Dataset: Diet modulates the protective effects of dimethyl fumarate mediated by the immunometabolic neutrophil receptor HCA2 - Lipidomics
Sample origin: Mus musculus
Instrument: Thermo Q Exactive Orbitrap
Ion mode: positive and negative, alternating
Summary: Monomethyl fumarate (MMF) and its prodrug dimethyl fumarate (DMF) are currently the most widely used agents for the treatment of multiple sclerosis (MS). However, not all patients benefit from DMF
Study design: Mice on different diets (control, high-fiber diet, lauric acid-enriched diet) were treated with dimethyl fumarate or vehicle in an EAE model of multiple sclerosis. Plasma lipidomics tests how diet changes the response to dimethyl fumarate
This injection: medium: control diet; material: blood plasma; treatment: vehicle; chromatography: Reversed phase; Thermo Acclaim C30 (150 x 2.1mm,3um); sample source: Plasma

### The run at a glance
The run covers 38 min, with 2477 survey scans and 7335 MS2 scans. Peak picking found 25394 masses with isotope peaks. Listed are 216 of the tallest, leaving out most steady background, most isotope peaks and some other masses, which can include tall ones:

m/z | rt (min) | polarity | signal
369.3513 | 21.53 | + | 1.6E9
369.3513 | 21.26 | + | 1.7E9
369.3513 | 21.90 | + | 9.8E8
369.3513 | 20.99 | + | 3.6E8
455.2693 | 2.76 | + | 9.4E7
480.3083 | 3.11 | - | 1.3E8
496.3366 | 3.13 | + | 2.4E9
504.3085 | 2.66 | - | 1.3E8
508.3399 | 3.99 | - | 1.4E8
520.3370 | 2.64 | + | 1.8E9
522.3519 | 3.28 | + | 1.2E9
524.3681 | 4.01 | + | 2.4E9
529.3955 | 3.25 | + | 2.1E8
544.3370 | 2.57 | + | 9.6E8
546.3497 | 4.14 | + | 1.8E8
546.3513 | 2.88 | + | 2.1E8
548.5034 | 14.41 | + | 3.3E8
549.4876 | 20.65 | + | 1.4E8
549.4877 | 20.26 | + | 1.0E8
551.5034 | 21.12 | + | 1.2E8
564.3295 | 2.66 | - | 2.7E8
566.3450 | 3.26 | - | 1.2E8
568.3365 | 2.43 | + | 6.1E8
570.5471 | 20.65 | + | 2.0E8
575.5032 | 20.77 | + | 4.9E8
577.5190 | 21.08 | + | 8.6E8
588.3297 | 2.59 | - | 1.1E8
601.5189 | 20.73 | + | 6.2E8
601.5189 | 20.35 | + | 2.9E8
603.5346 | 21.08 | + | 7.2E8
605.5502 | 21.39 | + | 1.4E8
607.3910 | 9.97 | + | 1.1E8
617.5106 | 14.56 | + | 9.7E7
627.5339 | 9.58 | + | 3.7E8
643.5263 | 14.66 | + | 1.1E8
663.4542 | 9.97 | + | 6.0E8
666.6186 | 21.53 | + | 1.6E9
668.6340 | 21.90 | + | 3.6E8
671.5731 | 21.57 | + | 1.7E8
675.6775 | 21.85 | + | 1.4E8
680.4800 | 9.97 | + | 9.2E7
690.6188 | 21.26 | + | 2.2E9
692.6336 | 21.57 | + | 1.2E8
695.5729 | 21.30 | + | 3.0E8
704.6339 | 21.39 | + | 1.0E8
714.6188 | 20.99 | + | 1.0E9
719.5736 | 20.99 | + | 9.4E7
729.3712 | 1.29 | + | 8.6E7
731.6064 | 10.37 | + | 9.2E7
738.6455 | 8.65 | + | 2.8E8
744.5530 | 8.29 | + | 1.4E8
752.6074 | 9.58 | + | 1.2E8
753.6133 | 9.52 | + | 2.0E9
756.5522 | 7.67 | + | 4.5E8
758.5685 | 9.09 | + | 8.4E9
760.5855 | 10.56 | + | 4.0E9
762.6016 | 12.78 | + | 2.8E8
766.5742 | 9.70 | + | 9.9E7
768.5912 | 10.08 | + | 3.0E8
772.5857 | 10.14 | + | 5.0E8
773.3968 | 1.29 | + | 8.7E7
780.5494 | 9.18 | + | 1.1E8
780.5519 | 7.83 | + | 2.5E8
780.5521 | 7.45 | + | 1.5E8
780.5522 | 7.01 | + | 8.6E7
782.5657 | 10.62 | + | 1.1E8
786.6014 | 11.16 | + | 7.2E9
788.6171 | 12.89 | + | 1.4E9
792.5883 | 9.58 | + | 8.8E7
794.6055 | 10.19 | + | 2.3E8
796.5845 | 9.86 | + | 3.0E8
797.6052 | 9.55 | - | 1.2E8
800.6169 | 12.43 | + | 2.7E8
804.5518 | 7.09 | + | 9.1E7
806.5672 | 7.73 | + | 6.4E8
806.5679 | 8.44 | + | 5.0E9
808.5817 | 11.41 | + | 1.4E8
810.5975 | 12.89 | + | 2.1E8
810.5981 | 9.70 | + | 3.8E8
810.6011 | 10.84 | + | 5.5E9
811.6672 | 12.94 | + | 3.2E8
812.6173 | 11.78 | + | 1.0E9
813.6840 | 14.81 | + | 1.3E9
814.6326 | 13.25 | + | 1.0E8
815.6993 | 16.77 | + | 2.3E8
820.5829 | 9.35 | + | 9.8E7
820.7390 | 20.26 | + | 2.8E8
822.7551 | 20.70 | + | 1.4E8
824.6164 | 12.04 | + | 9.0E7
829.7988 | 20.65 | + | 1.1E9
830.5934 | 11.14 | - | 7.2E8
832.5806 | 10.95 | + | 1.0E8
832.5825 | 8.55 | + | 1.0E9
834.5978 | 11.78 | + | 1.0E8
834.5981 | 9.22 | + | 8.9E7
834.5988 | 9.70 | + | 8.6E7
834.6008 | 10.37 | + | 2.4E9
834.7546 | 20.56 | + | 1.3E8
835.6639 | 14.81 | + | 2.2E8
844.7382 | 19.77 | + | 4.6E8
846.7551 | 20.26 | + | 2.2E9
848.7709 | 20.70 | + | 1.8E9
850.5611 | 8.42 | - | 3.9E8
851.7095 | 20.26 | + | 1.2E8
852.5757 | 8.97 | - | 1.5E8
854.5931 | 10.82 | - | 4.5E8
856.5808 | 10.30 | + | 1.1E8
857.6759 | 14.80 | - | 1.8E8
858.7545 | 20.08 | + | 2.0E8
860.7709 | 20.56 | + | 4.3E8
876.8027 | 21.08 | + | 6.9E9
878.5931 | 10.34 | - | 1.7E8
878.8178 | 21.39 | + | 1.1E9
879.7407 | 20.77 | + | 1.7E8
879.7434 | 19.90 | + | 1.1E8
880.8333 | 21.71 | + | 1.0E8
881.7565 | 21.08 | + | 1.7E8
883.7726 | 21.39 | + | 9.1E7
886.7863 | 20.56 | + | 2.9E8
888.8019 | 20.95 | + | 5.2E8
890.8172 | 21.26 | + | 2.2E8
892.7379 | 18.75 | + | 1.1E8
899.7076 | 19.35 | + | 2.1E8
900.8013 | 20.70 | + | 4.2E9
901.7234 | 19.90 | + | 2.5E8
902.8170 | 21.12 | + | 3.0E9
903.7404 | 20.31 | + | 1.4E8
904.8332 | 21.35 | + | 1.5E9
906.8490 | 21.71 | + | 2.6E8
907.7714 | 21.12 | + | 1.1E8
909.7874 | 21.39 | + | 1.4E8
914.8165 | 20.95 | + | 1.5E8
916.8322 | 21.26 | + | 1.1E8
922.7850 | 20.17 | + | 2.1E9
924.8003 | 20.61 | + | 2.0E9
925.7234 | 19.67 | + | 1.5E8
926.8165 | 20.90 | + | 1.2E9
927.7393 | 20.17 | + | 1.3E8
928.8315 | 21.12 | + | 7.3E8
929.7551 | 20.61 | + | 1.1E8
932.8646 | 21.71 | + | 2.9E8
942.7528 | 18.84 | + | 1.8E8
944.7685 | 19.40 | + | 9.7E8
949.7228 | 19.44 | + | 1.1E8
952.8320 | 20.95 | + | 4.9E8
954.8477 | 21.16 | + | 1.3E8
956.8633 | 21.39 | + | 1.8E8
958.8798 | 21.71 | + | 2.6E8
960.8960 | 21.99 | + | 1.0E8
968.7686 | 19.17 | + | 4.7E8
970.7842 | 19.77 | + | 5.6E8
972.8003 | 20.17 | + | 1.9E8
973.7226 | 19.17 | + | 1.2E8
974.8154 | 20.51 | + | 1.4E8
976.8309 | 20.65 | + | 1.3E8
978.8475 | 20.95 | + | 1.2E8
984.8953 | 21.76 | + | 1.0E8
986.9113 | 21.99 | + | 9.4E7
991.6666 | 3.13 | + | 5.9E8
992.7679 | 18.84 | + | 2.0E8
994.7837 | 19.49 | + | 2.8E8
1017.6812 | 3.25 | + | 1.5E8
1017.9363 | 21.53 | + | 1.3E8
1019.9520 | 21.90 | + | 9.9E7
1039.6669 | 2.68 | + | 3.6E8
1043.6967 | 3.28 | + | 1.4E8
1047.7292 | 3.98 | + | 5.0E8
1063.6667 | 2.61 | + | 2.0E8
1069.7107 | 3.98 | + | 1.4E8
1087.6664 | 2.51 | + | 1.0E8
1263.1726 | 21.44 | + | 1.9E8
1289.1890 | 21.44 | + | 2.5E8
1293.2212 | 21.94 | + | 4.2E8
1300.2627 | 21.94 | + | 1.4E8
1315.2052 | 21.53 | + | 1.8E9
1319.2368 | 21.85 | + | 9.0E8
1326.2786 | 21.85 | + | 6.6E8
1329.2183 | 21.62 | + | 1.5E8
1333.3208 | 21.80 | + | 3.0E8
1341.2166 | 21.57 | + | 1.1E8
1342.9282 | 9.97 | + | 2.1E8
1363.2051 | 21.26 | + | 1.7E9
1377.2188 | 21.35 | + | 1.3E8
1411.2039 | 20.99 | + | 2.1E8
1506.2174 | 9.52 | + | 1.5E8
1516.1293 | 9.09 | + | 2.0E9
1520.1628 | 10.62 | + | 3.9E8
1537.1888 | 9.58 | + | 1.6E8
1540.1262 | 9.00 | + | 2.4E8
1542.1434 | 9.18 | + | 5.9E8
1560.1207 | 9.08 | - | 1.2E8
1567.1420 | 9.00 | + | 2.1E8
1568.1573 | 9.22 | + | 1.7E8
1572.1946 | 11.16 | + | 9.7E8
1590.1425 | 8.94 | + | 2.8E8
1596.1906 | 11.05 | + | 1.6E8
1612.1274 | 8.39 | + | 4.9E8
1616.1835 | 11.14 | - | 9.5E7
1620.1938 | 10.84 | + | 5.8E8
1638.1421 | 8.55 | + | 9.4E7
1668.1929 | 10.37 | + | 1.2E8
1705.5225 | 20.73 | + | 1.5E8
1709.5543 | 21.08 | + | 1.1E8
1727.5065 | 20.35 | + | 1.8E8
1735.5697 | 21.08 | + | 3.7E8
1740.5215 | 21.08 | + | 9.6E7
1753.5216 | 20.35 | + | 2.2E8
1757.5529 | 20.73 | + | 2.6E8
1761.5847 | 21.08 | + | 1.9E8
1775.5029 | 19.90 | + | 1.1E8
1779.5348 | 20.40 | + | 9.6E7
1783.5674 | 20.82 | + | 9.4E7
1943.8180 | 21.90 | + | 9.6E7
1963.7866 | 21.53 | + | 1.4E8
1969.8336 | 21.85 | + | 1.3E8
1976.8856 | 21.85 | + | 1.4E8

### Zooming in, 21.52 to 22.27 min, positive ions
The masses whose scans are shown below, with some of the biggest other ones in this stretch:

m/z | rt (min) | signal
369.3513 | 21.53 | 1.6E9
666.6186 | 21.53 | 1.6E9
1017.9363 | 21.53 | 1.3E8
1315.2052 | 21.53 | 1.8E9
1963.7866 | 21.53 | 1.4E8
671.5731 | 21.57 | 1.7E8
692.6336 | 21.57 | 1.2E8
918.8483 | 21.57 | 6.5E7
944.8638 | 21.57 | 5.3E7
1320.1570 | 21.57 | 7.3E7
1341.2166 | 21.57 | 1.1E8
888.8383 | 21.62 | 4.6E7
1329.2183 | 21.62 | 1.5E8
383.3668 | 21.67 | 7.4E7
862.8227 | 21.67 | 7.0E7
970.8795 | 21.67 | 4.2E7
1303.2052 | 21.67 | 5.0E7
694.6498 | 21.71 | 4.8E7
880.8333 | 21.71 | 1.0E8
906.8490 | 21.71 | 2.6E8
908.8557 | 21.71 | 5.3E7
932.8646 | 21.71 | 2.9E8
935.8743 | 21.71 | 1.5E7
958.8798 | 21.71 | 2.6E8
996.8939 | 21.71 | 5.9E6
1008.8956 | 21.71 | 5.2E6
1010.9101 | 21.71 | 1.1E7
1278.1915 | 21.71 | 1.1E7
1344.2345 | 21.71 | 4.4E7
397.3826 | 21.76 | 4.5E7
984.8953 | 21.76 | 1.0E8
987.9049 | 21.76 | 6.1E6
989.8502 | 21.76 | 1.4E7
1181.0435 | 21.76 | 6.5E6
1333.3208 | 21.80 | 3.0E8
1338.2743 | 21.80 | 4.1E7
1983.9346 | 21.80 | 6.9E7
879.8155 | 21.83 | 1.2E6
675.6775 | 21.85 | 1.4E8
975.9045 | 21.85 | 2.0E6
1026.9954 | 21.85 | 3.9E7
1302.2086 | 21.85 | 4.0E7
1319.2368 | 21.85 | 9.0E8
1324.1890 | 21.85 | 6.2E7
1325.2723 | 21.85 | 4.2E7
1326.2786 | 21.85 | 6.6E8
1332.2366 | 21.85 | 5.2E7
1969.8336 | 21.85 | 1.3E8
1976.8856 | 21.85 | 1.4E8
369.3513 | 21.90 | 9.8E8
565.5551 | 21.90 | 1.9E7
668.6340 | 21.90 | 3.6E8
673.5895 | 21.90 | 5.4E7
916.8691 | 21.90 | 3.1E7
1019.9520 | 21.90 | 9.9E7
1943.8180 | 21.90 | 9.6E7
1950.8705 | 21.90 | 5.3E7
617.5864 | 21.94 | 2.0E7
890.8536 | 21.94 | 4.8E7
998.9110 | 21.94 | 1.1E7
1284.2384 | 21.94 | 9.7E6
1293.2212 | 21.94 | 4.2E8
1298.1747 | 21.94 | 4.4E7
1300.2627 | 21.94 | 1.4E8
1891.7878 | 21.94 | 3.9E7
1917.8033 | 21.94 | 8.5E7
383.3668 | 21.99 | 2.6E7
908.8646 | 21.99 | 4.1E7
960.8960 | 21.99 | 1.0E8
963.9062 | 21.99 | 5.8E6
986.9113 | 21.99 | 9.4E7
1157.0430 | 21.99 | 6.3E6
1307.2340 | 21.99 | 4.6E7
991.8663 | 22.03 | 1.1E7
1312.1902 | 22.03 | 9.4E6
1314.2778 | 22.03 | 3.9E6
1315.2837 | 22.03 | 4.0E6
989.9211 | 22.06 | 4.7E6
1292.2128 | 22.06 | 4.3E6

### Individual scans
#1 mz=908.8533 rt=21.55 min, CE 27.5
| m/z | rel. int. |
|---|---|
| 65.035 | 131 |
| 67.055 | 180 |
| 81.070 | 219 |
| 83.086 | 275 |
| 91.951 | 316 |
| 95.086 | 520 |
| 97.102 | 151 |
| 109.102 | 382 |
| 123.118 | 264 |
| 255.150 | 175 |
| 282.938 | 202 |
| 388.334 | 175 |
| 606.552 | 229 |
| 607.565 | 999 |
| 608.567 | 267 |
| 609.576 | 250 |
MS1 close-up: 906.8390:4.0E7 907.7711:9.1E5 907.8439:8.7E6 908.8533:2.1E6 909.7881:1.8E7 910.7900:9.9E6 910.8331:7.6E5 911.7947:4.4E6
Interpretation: Tentative composition C57H112NO6+. The selected precursor is its M+2 isotope peak.

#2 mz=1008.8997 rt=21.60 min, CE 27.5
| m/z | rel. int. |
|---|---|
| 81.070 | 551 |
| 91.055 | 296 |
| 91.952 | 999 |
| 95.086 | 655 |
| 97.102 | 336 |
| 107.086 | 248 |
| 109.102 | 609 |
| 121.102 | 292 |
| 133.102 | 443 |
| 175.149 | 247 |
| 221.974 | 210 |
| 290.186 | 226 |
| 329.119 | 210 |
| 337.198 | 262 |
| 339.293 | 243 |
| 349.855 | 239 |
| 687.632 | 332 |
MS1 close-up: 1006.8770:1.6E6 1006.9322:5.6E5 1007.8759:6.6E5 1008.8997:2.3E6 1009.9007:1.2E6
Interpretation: The ion is C65H118NO6+. A better scan would help confirm this.
Fragment ions:
  687.632 = C45H83O4+
  339.293 = C24H37N+•
  337.198 = C26H25+
  175.149 = C13H19+
  133.102 = C10H13+
  121.102 = C9H13+
  109.102 = C8H13+
  107.086 = C8H11+
  97.102 = C7H13+
  95.086 = C7H11+
  91.055 = C7H7+
  81.070 = C6H9+

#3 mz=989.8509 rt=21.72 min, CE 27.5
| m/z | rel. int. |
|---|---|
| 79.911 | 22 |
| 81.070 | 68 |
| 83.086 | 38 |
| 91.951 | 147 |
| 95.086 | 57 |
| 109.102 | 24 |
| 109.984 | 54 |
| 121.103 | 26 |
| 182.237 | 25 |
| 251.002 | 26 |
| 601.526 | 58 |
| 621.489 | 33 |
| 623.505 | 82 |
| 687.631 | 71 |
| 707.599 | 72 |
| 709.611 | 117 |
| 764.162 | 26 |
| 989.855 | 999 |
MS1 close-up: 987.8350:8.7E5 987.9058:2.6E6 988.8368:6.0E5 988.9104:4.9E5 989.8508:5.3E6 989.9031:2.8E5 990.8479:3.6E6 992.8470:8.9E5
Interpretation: The ion is C63H114NaO6+. Likely class: Glycerolipids. This ion alone may not settle the call.
Fragment ions:
  989.855 = precursor
  621.489 = C39H66NaO4+
  121.103 = C9H13+
  109.102 = C8H13+
  95.086 = C7H11+
  83.086 = C6H11+
  81.070 = C6H9+

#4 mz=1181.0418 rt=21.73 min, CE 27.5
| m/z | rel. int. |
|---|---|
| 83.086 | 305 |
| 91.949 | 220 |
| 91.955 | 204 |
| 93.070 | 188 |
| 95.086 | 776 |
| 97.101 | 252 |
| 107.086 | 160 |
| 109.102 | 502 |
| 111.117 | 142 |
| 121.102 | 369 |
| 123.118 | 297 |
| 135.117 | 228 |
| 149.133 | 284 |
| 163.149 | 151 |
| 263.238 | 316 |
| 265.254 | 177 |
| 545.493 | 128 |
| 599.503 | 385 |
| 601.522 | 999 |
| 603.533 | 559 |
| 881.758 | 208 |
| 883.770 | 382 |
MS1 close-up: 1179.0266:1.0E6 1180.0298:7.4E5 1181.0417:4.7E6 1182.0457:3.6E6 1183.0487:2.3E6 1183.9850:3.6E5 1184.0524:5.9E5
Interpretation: Tentative composition C75H138NO8+.
Fragment ions:
  883.770 = C56H101NO6+•
  881.758 = C57H101O6+
  265.254 = C18H33O+
  263.238 = C18H31O+
  163.149 = C12H19+
  149.133 = C11H17+
  135.117 = C10H15+
  123.118 = C9H15+
  121.102 = C9H13+
  111.117 = C8H15+
  109.102 = C8H13+
  107.086 = C8H11+
  97.101 = C7H13+
  95.086 = C7H11+
  93.070 = C7H9+
  83.086 = C6H11+

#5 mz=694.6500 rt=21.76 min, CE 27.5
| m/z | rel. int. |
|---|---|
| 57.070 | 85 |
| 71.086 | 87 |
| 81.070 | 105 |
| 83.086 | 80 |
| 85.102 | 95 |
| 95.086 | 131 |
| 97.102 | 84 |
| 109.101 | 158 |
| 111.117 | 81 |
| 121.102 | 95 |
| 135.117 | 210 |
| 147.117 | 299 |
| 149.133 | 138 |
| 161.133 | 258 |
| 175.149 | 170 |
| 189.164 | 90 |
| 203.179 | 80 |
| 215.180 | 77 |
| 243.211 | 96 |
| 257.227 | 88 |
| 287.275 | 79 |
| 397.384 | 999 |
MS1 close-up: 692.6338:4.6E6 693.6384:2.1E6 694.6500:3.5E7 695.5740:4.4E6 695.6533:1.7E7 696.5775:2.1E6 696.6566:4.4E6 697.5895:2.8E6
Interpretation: C47H84NO2+; most likely C47H80O2 as [M+NH4]+. No structure assigned. Likely class: Steroids and steroid derivatives.
Fragment ions:
  397.384 = C29H49+
  287.275 = C21H35+
  257.227 = C19H29+
  243.211 = C18H27+
  215.180 = C16H23+
  203.179 = C15H23+
  189.164 = C14H21+
  175.149 = C13H19+
  161.133 = C12H17+
  149.133 = C11H17+
  147.117 = C11H15+
  135.117 = C10H15+
  121.102 = C9H13+
  111.117 = C8H15+
  109.101 = C8H13+
  97.102 = C7H13+
  95.086 = C7H11+
  85.102 = C6H13+
  83.086 = C6H11+
  81.070 = C6H9+
  71.086 = C5H11+
  57.070 = C4H9+
Structure candidates for C47H80O2 [M+NH4]+, most likely first:
  CCCCCCCCC=CCC=CCCCCC(=O)OC1CCC2(C)C(=CCC3C2CCC2(C)C(C(C)CCC(CC)C(C)C)CCC32)C1 (in silico): 0.09
  CCCCCCCCCC=CC=CCCCCCC(=O)OC1CCC2(C)C(=CCC3C2CCC2(C)C(C(C)CCC(C)C(C)C)CCC32)C1: 0.04
  not listed: 0.87

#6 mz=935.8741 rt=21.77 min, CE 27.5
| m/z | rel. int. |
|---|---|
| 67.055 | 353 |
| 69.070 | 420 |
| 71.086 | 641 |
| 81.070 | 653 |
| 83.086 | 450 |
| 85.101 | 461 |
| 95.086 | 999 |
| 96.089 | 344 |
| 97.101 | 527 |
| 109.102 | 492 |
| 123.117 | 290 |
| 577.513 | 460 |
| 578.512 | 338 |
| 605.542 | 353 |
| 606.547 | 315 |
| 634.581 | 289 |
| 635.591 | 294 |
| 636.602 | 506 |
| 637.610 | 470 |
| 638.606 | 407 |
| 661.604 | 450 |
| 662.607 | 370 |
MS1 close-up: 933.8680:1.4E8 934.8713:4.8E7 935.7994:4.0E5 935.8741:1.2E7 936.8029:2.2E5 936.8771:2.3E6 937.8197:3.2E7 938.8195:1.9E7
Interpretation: The ion is C58H115N2O6+. This ion alone may not settle the call.
Fragment ions:
  662.607 = C42H80NO4+
  661.604 = C42H79NO4+•
  638.606 = C40H80NO4+
  637.610 = C41H81O4+
  634.581 = C40H76NO4+
  606.547 = C38H72NO4+
  605.542 = C38H71NO4+•
  578.512 = C36H68NO4+
  577.513 = C32H69N2O6+
  123.117 = C9H15+
  109.102 = C8H13+
  97.101 = C7H13+
  95.086 = C7H11+
  85.101 = C6H13+
  83.086 = C6H11+
  81.070 = C6H9+
  71.086 = C5H11+
  69.070 = C5H9+
  67.055 = C5H7+

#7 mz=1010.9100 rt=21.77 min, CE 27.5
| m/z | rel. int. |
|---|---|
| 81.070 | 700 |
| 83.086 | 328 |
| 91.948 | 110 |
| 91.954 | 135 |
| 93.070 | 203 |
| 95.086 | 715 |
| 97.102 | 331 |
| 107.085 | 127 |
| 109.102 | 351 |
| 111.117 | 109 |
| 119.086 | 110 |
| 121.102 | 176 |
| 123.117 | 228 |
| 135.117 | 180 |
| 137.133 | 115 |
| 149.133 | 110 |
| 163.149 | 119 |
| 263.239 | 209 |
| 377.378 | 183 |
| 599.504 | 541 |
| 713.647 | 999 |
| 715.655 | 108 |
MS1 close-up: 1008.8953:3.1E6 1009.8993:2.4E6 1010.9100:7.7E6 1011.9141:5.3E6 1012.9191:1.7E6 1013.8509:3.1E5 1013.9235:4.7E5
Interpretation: triacylglycerol; TG 62:5; C65H116O6; [M+NH4]+.
Fragment ions:
  715.655 = C46H85NO4+•
  713.647 = C47H85O4+
  599.504 = C39H67O4+
  377.378 = C26H49O+
  263.239 = C18H31O+
  163.149 = C12H19+
  149.133 = C11H17+
  137.133 = C10H17+
  135.117 = C10H15+
  123.117 = C9H15+
  121.102 = C9H13+
  119.086 = C9H11+
  111.117 = C8H15+
  109.102 = C8H13+
  107.085 = C8H11+
  97.102 = C7H13+
  95.086 = C7H11+
  93.070 = C7H9+
  83.086 = C6H11+
  81.070 = C6H9+

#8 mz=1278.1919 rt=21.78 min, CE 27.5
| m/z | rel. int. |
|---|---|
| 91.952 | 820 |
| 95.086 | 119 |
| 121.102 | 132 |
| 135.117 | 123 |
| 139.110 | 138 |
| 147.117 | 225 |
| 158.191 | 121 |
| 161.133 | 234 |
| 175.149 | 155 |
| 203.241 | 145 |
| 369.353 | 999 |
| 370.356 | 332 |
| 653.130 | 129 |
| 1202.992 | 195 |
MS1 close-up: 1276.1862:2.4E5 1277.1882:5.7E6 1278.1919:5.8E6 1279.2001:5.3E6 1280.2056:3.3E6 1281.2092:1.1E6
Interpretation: Small ions: 161.133 C12H17+, 158.191 C10H24N+, 147.117 C11H15+, 121.102 C9H13+, 95.086 C7H11+. No formula scored well. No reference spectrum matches.

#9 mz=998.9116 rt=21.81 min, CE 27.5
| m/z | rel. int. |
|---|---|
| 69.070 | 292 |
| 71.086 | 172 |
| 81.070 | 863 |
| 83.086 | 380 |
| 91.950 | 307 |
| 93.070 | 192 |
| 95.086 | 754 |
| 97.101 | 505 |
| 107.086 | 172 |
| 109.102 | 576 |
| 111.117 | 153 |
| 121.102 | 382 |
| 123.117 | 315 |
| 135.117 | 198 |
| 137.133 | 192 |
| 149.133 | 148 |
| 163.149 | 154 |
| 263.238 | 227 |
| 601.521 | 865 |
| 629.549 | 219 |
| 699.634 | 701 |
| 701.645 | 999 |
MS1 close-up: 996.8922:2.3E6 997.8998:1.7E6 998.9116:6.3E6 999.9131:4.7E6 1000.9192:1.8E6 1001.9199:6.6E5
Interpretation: triacylglycerol; TG 61:4; C64H116O6; [M+NH4]+.
Fragment ions:
  701.645 = C46H85O4+
  699.634 = C46H83O4+
  629.549 = C41H73O4+
  601.521 = C39H69O4+
  263.238 = C18H31O+
  163.149 = C12H19+
  149.133 = C11H17+
  137.133 = C10H17+
  135.117 = C10H15+
  123.117 = C9H15+
  121.102 = C9H13+
  111.117 = C8H15+
  109.102 = C8H13+
  107.086 = C8H11+
  97.101 = C7H13+
  95.086 = C7H11+
  93.070 = C7H9+
  83.086 = C6H11+
  81.070 = C6H9+
  71.086 = C5H11+
  69.070 = C5H9+

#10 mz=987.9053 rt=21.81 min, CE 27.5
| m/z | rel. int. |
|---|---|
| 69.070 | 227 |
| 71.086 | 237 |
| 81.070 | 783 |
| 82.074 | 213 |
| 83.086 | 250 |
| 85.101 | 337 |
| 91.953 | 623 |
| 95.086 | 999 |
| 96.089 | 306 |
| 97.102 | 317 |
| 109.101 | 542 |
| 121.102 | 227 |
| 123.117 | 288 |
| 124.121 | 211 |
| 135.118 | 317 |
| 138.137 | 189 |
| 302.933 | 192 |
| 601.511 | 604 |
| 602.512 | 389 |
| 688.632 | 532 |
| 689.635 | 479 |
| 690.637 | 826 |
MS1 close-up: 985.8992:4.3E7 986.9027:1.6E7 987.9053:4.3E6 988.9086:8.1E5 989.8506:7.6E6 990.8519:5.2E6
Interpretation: The ion is C62H119N2O6+. This ion alone may not settle the call.
Fragment ions:
  690.637 = C44H84NO4+
  689.635 = C44H83NO4+•
  602.512 = C38H68NO4+
  601.511 = C38H67NO4+•
  135.118 = C10H15+
  123.117 = C9H15+
  121.102 = C9H13+
  109.101 = C8H13+
  97.102 = C7H13+
  95.086 = C7H11+
  85.101 = C6H13+
  83.086 = C6H11+
  81.070 = C6H9+
  71.086 = C5H11+
  69.070 = C5H9+

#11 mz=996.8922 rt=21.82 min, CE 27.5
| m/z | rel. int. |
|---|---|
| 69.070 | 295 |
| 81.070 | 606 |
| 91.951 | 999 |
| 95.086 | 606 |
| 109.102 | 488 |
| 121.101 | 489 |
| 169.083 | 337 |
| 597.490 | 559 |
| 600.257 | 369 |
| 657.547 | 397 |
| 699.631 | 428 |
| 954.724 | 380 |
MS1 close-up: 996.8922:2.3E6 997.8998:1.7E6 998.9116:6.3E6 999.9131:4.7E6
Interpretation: Tentative composition C64H118NO6+. Likely class: Glycerolipids.
Fragment ions:
  699.631 = C46H83O4+
  657.547 = C42H73O5+
  597.490 = C39H65O4+
  121.101 = C9H13+
  109.102 = C8H13+
  95.086 = C7H11+
  81.070 = C6H9+
  69.070 = C5H9+

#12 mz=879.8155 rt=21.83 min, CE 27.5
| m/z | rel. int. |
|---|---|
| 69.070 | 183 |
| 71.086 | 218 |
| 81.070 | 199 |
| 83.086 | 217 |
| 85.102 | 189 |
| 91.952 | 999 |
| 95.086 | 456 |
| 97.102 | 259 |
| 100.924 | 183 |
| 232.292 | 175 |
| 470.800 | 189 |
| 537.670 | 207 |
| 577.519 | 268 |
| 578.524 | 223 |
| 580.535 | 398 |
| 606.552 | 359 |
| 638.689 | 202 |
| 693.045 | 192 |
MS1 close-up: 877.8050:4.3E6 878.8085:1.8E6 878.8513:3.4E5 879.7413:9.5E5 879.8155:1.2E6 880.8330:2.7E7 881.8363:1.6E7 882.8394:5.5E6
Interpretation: Small ions: 97.102 C7H13+, 95.086 C7H11+, 85.102 C6H13+, 83.086 C6H11+, 81.070 C6H9+, 71.086 C5H11+, 69.070 C5H9+. No formula scored well. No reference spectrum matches.

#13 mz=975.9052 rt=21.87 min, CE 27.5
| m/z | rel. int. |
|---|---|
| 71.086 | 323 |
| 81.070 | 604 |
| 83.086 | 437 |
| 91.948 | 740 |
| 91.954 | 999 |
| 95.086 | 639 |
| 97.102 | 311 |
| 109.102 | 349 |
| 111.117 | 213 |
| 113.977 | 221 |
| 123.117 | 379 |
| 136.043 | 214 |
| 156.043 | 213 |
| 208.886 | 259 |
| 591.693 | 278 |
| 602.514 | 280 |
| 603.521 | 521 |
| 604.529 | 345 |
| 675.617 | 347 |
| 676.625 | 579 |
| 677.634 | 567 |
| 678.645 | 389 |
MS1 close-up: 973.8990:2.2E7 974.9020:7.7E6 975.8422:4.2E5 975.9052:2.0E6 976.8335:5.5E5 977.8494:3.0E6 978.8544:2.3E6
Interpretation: Tentative composition C61H119N2O6+. This ion alone may not settle the call.
Fragment ions:
  678.645 = C43H84NO4+
  676.625 = C43H82NO4+
  675.617 = C43H81NO4+•
  604.529 = C38H70NO4+
  603.521 = C38H69NO4+•
  156.043 = C7H8O4+•
  123.117 = C9H15+
  111.117 = C8H15+
  109.102 = C8H13+
  97.102 = C7H13+
  95.086 = C7H11+
  83.086 = C6H11+
  81.070 = C6H9+
  71.086 = C5H11+

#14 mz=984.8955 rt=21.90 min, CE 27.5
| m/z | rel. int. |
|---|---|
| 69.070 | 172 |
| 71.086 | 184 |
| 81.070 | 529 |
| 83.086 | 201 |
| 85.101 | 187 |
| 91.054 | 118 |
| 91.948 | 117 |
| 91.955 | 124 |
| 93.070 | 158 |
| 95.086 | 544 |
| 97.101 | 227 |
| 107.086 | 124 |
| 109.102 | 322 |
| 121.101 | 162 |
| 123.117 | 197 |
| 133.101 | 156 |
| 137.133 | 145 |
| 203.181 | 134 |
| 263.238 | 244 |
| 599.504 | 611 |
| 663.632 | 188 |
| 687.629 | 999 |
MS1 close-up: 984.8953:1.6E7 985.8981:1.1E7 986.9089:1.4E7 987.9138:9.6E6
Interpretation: Level 3: TG 60:4 | C63H114O6 | [M+NH4]+.
Fragment ions:
  687.629 = C45H83O4+
  663.632 = C43H83O4+
  599.504 = C39H67O4+
  263.238 = C18H31O+
  203.181 = C15H23+
  137.133 = C10H17+
  133.101 = C10H13+
  123.117 = C9H15+
  121.101 = C9H13+
  109.102 = C8H13+
  107.086 = C8H11+
  97.101 = C7H13+
  95.086 = C7H11+
  93.070 = C7H9+
  91.054 = C7H7+
  85.101 = C6H13+
  83.086 = C6H11+
  81.070 = C6H9+
  71.086 = C5H11+
  69.070 = C5H9+

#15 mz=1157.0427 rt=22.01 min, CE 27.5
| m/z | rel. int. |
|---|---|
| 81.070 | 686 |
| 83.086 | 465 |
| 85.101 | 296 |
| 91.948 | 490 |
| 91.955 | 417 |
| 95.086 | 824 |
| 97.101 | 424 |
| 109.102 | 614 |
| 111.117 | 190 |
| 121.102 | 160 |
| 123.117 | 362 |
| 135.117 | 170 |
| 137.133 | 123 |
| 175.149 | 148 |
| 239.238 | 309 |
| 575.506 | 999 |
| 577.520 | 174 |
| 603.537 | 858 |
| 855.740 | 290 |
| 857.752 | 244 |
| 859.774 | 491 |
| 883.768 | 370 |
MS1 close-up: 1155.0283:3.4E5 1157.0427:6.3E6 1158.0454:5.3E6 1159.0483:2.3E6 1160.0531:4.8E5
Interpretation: Small ions: 137.133 C10H17+, 135.117 C10H15+, 123.117 C9H15+, 121.102 C9H13+, 111.117 C8H15+, 109.102 C8H13+, 97.101 C7H13+, 95.086 C7H11+, 85.101 C6H13+, 83.086 C6H11+, 81.070 C6H9+. No formula scored well. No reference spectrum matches.

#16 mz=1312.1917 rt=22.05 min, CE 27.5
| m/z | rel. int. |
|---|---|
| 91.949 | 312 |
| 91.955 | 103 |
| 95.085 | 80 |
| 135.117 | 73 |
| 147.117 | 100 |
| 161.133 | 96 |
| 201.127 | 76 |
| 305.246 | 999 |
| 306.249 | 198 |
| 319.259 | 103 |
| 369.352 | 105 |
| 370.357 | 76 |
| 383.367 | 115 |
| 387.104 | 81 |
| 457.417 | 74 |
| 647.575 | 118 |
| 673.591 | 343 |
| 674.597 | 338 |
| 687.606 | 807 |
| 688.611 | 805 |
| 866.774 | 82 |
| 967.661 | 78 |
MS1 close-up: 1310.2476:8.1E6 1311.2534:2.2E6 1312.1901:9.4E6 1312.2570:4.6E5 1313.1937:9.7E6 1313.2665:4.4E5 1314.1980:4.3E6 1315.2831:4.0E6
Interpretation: Small ions: 161.133 C12H17+, 147.117 C11H15+, 135.117 C10H15+, 95.085 C7H11+. No formula scored well. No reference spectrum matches.

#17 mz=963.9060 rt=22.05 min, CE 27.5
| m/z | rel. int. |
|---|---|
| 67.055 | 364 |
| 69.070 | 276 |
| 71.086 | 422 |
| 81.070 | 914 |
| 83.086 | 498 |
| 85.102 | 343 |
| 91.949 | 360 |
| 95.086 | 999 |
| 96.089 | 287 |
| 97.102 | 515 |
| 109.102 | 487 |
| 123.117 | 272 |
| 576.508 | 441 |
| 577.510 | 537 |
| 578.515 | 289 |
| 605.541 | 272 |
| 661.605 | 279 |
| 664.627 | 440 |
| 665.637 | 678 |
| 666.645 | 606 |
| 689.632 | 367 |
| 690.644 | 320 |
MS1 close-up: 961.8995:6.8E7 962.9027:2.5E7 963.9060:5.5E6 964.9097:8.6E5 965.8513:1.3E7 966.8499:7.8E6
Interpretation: The ion is C60H119N2O6+. This ion alone may not settle the call.
Fragment ions:
  690.644 = C44H84NO4+
  689.632 = C44H83NO4+•
  666.645 = C42H84NO4+
  664.627 = C42H82NO4+
  661.605 = C42H79NO4+•
  605.541 = C38H71NO4+•
  578.515 = C36H68NO4+
  577.510 = C36H67NO4+•
  123.117 = C9H15+
  109.102 = C8H13+
  97.102 = C7H13+
  95.086 = C7H11+
  85.102 = C6H13+
  83.086 = C6H11+
  81.070 = C6H9+
  71.086 = C5H11+
  69.070 = C5H9+
  67.055 = C5H7+

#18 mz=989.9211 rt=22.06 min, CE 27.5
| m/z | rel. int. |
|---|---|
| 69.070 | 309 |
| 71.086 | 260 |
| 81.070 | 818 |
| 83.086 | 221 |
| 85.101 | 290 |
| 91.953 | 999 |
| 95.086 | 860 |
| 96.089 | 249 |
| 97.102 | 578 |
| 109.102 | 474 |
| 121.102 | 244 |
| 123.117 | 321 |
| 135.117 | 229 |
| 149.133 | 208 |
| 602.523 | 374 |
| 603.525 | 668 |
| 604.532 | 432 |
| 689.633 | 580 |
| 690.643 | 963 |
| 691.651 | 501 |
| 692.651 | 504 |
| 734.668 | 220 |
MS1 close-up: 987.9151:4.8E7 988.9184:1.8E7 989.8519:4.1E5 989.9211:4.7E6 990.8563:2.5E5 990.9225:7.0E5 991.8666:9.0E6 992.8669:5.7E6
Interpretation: The ion is C62H121N2O6+. This ion alone may not settle the call.
Fragment ions:
  734.668 = C46H88NO5+
  690.643 = C44H84NO4+
  689.633 = C44H83NO4+•
  604.532 = C38H70NO4+
  603.525 = C38H69NO4+•
  149.133 = C11H17+
  135.117 = C10H15+
  123.117 = C9H15+
  121.102 = C9H13+
  109.102 = C8H13+
  97.102 = C7H13+
  95.086 = C7H11+
  85.101 = C6H13+
  83.086 = C6H11+
  81.070 = C6H9+
  71.086 = C5H11+
  69.070 = C5H9+

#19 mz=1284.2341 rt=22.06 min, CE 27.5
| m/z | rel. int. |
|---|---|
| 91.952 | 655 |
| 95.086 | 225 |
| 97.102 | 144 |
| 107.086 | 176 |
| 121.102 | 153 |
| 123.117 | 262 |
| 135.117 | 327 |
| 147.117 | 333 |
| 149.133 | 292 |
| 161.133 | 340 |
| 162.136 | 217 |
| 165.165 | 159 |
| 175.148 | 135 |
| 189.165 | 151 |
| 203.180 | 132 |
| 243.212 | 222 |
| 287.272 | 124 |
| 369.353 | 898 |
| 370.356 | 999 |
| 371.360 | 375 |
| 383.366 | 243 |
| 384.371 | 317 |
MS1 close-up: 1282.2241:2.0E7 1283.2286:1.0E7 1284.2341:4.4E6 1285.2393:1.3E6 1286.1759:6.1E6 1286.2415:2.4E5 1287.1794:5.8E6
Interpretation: Small ions: 165.165 C12H21+, 161.133 C12H17+, 149.133 C11H17+, 147.117 C11H15+, 135.117 C10H15+, 123.117 C9H15+, 121.102 C9H13+, 107.086 C8H11+, 97.102 C7H13+, 95.086 C7H11+. No formula scored well. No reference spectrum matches.

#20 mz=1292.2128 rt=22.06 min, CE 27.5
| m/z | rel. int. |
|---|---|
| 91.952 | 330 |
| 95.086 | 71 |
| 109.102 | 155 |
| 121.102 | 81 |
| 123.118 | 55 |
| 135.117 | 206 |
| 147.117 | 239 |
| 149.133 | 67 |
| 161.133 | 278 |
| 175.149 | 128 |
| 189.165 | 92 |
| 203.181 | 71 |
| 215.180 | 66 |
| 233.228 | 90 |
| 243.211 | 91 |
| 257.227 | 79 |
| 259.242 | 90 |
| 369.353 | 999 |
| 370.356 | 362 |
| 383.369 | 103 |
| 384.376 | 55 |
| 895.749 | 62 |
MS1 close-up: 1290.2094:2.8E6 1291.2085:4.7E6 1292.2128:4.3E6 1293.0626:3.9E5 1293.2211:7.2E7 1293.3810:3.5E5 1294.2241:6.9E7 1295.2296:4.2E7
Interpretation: Small ions: 161.133 C12H17+, 149.133 C11H17+, 147.117 C11H15+, 135.117 C10H15+, 123.118 C9H15+, 121.102 C9H13+, 109.102 C8H13+, 95.086 C7H11+. No formula scored well. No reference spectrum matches.

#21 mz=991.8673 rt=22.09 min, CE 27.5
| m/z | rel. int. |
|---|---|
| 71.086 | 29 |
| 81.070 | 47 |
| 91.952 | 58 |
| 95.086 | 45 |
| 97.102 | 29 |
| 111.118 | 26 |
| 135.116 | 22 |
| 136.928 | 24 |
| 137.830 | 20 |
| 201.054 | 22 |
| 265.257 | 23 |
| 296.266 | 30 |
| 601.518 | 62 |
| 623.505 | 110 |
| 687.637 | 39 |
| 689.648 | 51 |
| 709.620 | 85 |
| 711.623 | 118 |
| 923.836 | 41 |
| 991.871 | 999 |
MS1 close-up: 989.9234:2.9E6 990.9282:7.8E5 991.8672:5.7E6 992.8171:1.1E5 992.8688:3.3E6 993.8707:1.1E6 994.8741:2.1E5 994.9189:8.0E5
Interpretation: Tentative composition C63H116NaO6+.
Fragment ions:
  991.871 = precursor
  923.836 = C59H112NaO5+ (C4H4O lost)
  711.623 = C45H84NaO4+
  709.620 = C47H81O4+
  623.505 = C39H68NaO4+
  135.116 = C10H15+
  111.118 = C8H15+
  97.102 = C7H13+
  95.086 = C7H11+
  81.070 = C6H9+
  71.086 = C5H11+

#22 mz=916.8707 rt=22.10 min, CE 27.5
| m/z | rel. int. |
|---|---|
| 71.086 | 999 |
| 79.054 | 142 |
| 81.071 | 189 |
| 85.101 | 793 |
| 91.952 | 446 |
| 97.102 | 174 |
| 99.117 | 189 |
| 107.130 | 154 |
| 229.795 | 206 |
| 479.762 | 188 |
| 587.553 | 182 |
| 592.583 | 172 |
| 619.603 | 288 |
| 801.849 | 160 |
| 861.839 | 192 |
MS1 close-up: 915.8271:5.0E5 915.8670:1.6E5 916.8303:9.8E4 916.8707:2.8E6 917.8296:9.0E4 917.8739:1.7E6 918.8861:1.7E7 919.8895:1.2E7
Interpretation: Tentative composition C59H114NO5+.
Fragment ions:
  861.839 = C59H107NO2+•
  801.849 = C55H109O2+
  619.603 = C41H79O3+
  99.117 = C7H15+
  97.102 = C7H13+
  85.101 = C6H13+
  81.071 = C6H9+
  79.054 = C6H7+
  71.086 = C5H11+

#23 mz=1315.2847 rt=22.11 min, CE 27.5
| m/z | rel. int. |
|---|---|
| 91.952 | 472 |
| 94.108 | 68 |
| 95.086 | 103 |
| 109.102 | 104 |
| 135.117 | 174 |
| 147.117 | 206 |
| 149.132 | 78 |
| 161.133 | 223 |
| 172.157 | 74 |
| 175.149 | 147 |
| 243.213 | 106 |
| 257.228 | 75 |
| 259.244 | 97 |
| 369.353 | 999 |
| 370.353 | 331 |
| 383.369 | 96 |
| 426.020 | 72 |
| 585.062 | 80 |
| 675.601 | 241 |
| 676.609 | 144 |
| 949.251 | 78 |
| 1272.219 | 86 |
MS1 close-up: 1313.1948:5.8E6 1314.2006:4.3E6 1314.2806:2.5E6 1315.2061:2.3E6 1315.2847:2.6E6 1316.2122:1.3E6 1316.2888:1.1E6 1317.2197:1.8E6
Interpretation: Small ions: 161.133 C12H17+, 149.132 C11H17+, 147.117 C11H15+, 135.117 C10H15+, 109.102 C8H13+, 95.086 C7H11+. No formula scored well. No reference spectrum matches.

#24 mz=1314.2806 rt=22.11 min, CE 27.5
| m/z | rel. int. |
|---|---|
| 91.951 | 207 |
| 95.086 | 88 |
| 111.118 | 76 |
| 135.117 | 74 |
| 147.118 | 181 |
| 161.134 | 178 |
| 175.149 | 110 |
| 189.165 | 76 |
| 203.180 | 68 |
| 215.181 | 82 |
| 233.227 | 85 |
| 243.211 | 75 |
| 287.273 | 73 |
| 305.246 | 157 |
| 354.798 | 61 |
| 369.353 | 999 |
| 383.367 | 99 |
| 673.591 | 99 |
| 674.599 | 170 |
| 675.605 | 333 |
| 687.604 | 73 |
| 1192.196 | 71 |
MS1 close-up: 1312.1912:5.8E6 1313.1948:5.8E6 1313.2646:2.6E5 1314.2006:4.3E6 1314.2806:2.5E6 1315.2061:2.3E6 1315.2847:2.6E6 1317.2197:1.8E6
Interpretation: Small ions: 161.134 C12H17+, 147.118 C11H15+, 135.117 C10H15+, 111.118 C8H15+, 95.086 C7H11+. No formula scored well. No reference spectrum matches. The spectrum may be mixed.

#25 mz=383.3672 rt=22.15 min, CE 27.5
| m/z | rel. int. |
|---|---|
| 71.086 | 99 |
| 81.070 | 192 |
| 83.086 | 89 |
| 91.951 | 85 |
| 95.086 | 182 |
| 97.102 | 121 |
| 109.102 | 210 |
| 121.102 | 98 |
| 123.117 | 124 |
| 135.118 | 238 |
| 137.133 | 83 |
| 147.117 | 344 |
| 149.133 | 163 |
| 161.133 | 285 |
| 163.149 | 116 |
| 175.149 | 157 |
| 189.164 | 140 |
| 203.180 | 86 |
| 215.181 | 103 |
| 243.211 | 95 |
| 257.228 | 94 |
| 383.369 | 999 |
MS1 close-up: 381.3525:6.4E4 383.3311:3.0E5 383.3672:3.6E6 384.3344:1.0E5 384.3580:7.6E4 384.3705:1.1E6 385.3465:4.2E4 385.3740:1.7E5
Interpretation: The ion is C28H47+. Likely class: Steroids and steroid derivatives.
Fragment ions:
  383.369 = precursor
  257.228 = C19H29+
  243.211 = C18H27+
  215.181 = C16H23+
  203.180 = C15H23+
  189.164 = C14H21+
  175.149 = C13H19+
  163.149 = C12H19+
  161.133 = C12H17+
  149.133 = C11H17+
  147.117 = C11H15+
  137.133 = C10H17+
  135.118 = C10H15+
  123.117 = C9H15+
  121.102 = C9H13+
  109.102 = C8H13+
  97.102 = C7H13+
  95.086 = C7H11+
  83.086 = C6H11+
  81.070 = C6H9+
  71.086 = C5H11+

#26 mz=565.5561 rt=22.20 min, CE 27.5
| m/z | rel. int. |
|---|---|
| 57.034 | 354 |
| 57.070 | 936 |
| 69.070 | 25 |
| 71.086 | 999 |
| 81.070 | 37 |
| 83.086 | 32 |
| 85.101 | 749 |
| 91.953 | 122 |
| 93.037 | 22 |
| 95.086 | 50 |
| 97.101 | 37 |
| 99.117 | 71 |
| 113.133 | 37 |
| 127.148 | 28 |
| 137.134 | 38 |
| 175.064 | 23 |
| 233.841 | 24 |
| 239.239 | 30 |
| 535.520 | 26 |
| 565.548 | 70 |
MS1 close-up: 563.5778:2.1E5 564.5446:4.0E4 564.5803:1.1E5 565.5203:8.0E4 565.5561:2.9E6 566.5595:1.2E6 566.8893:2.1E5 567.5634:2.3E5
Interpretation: Ranked ion formulas (unconfirmed): C37H73O3+, score 0.78. If right, neutral C37H72O3, [M+H]+. If C37H73O3+: fragments: 99.117 C7H15+, 95.086 C7H11+, 85.101 C6H13+, 71.086 C5H11+, 57.070 C4H9+, 57.034 C3H5O+. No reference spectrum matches.

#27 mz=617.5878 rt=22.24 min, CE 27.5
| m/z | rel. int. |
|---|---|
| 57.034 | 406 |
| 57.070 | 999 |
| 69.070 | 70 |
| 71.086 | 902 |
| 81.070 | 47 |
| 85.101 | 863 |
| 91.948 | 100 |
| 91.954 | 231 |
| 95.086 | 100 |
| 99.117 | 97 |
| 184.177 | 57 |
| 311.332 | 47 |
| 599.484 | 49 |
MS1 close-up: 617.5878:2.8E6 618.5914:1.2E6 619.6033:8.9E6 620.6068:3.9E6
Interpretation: Ranked ion formulas (unconfirmed): C41H77O3+, score 0.76. If C41H77O3+: assigned ions: 311.332 C21H43O+, 99.117 C7H15+, 95.086 C7H11+, 85.101 C6H13+, 81.070 C6H9+, 71.086 C5H11+, 69.070 C5H9+, 57.070 C4H9+, 57.034 C3H5O+. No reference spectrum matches.

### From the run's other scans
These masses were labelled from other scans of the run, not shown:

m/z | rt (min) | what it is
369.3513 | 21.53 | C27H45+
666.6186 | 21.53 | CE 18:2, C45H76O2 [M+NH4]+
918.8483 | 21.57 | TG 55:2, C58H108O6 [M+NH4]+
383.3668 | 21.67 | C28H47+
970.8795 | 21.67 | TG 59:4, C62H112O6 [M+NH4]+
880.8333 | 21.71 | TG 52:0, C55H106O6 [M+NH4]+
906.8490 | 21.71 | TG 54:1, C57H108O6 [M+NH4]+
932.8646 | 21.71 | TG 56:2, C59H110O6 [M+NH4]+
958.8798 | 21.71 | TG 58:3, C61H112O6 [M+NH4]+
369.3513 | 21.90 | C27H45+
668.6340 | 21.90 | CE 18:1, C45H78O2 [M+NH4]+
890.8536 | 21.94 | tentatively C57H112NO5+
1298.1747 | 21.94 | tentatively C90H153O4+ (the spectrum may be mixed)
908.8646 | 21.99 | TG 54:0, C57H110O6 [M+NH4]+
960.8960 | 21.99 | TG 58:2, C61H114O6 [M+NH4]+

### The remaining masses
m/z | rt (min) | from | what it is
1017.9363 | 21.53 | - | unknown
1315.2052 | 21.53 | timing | probably [2M+NH4]+ of the molecule that gives 666.6186 (CE 18:2)
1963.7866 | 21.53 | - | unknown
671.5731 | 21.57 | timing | probably [M+Na]+ of the molecule that gives 666.6186 (CE 18:2)
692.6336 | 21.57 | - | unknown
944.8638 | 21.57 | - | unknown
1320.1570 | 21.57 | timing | probably [2M+Na]+ of the molecule that gives 666.6186 (CE 18:2)
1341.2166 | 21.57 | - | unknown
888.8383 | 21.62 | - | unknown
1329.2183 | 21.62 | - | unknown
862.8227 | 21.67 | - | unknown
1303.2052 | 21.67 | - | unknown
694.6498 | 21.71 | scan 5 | probably C47H80O2 [M+NH4]+
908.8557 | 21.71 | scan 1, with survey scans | probably an isotope peak of 906.8490
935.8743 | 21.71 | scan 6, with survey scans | probably an isotope peak of 932.8646, and not the ion that its scan alone suggests
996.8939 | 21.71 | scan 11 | tentatively C64H118NO6+
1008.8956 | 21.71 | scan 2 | probably C65H118NO6+
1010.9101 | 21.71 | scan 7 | TG 62:5, C65H116O6 [M+NH4]+
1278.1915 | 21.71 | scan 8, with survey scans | probably an isotope peak of 1277.1888
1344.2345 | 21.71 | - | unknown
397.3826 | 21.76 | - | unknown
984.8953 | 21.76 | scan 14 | TG 60:4, C63H114O6 [M+NH4]+
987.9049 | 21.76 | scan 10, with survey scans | probably an isotope peak of 984.8953, and not the ion that its scan alone suggests
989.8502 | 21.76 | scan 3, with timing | probably [M+Na]+ of the molecule that gives 984.8953 (TG 60:4)
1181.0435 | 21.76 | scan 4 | tentatively C75H138NO8+
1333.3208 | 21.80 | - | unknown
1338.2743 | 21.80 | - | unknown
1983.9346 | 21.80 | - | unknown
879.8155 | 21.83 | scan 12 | unknown
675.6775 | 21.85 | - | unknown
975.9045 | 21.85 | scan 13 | tentatively C61H119N2O6+
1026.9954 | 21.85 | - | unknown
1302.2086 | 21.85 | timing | probably [2M+H]+ of the molecule that gives 668.6340 (CE 18:1)
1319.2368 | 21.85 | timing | probably [2M+NH4]+ of the molecule that gives 668.6340 (CE 18:1)
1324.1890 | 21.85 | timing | probably [2M+Na]+ of the molecule that gives 668.6340 (CE 18:1)
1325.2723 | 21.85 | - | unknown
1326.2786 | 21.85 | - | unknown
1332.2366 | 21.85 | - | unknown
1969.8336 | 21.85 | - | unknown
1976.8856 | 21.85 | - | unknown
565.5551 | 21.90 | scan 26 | unknown
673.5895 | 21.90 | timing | probably [M+Na]+ of the molecule that gives 668.6340 (CE 18:1)
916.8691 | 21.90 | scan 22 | tentatively C59H114NO5+
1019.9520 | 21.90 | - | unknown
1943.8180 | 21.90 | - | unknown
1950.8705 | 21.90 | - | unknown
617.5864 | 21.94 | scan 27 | unknown
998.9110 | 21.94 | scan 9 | TG 61:4, C64H116O6 [M+NH4]+
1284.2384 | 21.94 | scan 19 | unknown
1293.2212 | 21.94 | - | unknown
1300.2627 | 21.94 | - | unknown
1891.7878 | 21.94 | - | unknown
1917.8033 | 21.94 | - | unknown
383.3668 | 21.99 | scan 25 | C28H47+
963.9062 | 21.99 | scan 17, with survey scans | probably an isotope peak of 960.8960, and not the ion that its scan alone suggests
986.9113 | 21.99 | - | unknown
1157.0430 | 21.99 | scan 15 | unknown
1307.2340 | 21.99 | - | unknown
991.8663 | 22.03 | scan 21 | tentatively C63H116NaO6+
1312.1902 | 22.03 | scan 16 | unknown
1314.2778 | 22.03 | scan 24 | unknown
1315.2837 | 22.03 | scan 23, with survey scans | probably an isotope peak of 1314.2778
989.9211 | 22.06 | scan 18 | probably C62H121N2O6+
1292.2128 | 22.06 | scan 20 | unknown

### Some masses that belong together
- At 21.53 min, 4 masses probably come from one molecule, CE 18:2 (C45H76O2): 666.6186 [M+NH4]+, 671.5731 [M+Na]+, 1320.1570 [2M+Na]+ and 1315.2052 [2M+NH4]+.
- At 21.76 min, 2 masses probably come from one molecule, TG 60:4 (C63H114O6): 984.8953 [M+NH4]+ and 989.8502 [M+Na]+.
- At 21.90 min, 5 masses probably come from one molecule, CE 18:1 (C45H78O2): 668.6340 [M+NH4]+, 673.5895 [M+Na]+, 1302.2086 [2M+H]+, 1324.1890 [2M+Na]+ and 1319.2368 [2M+NH4]+.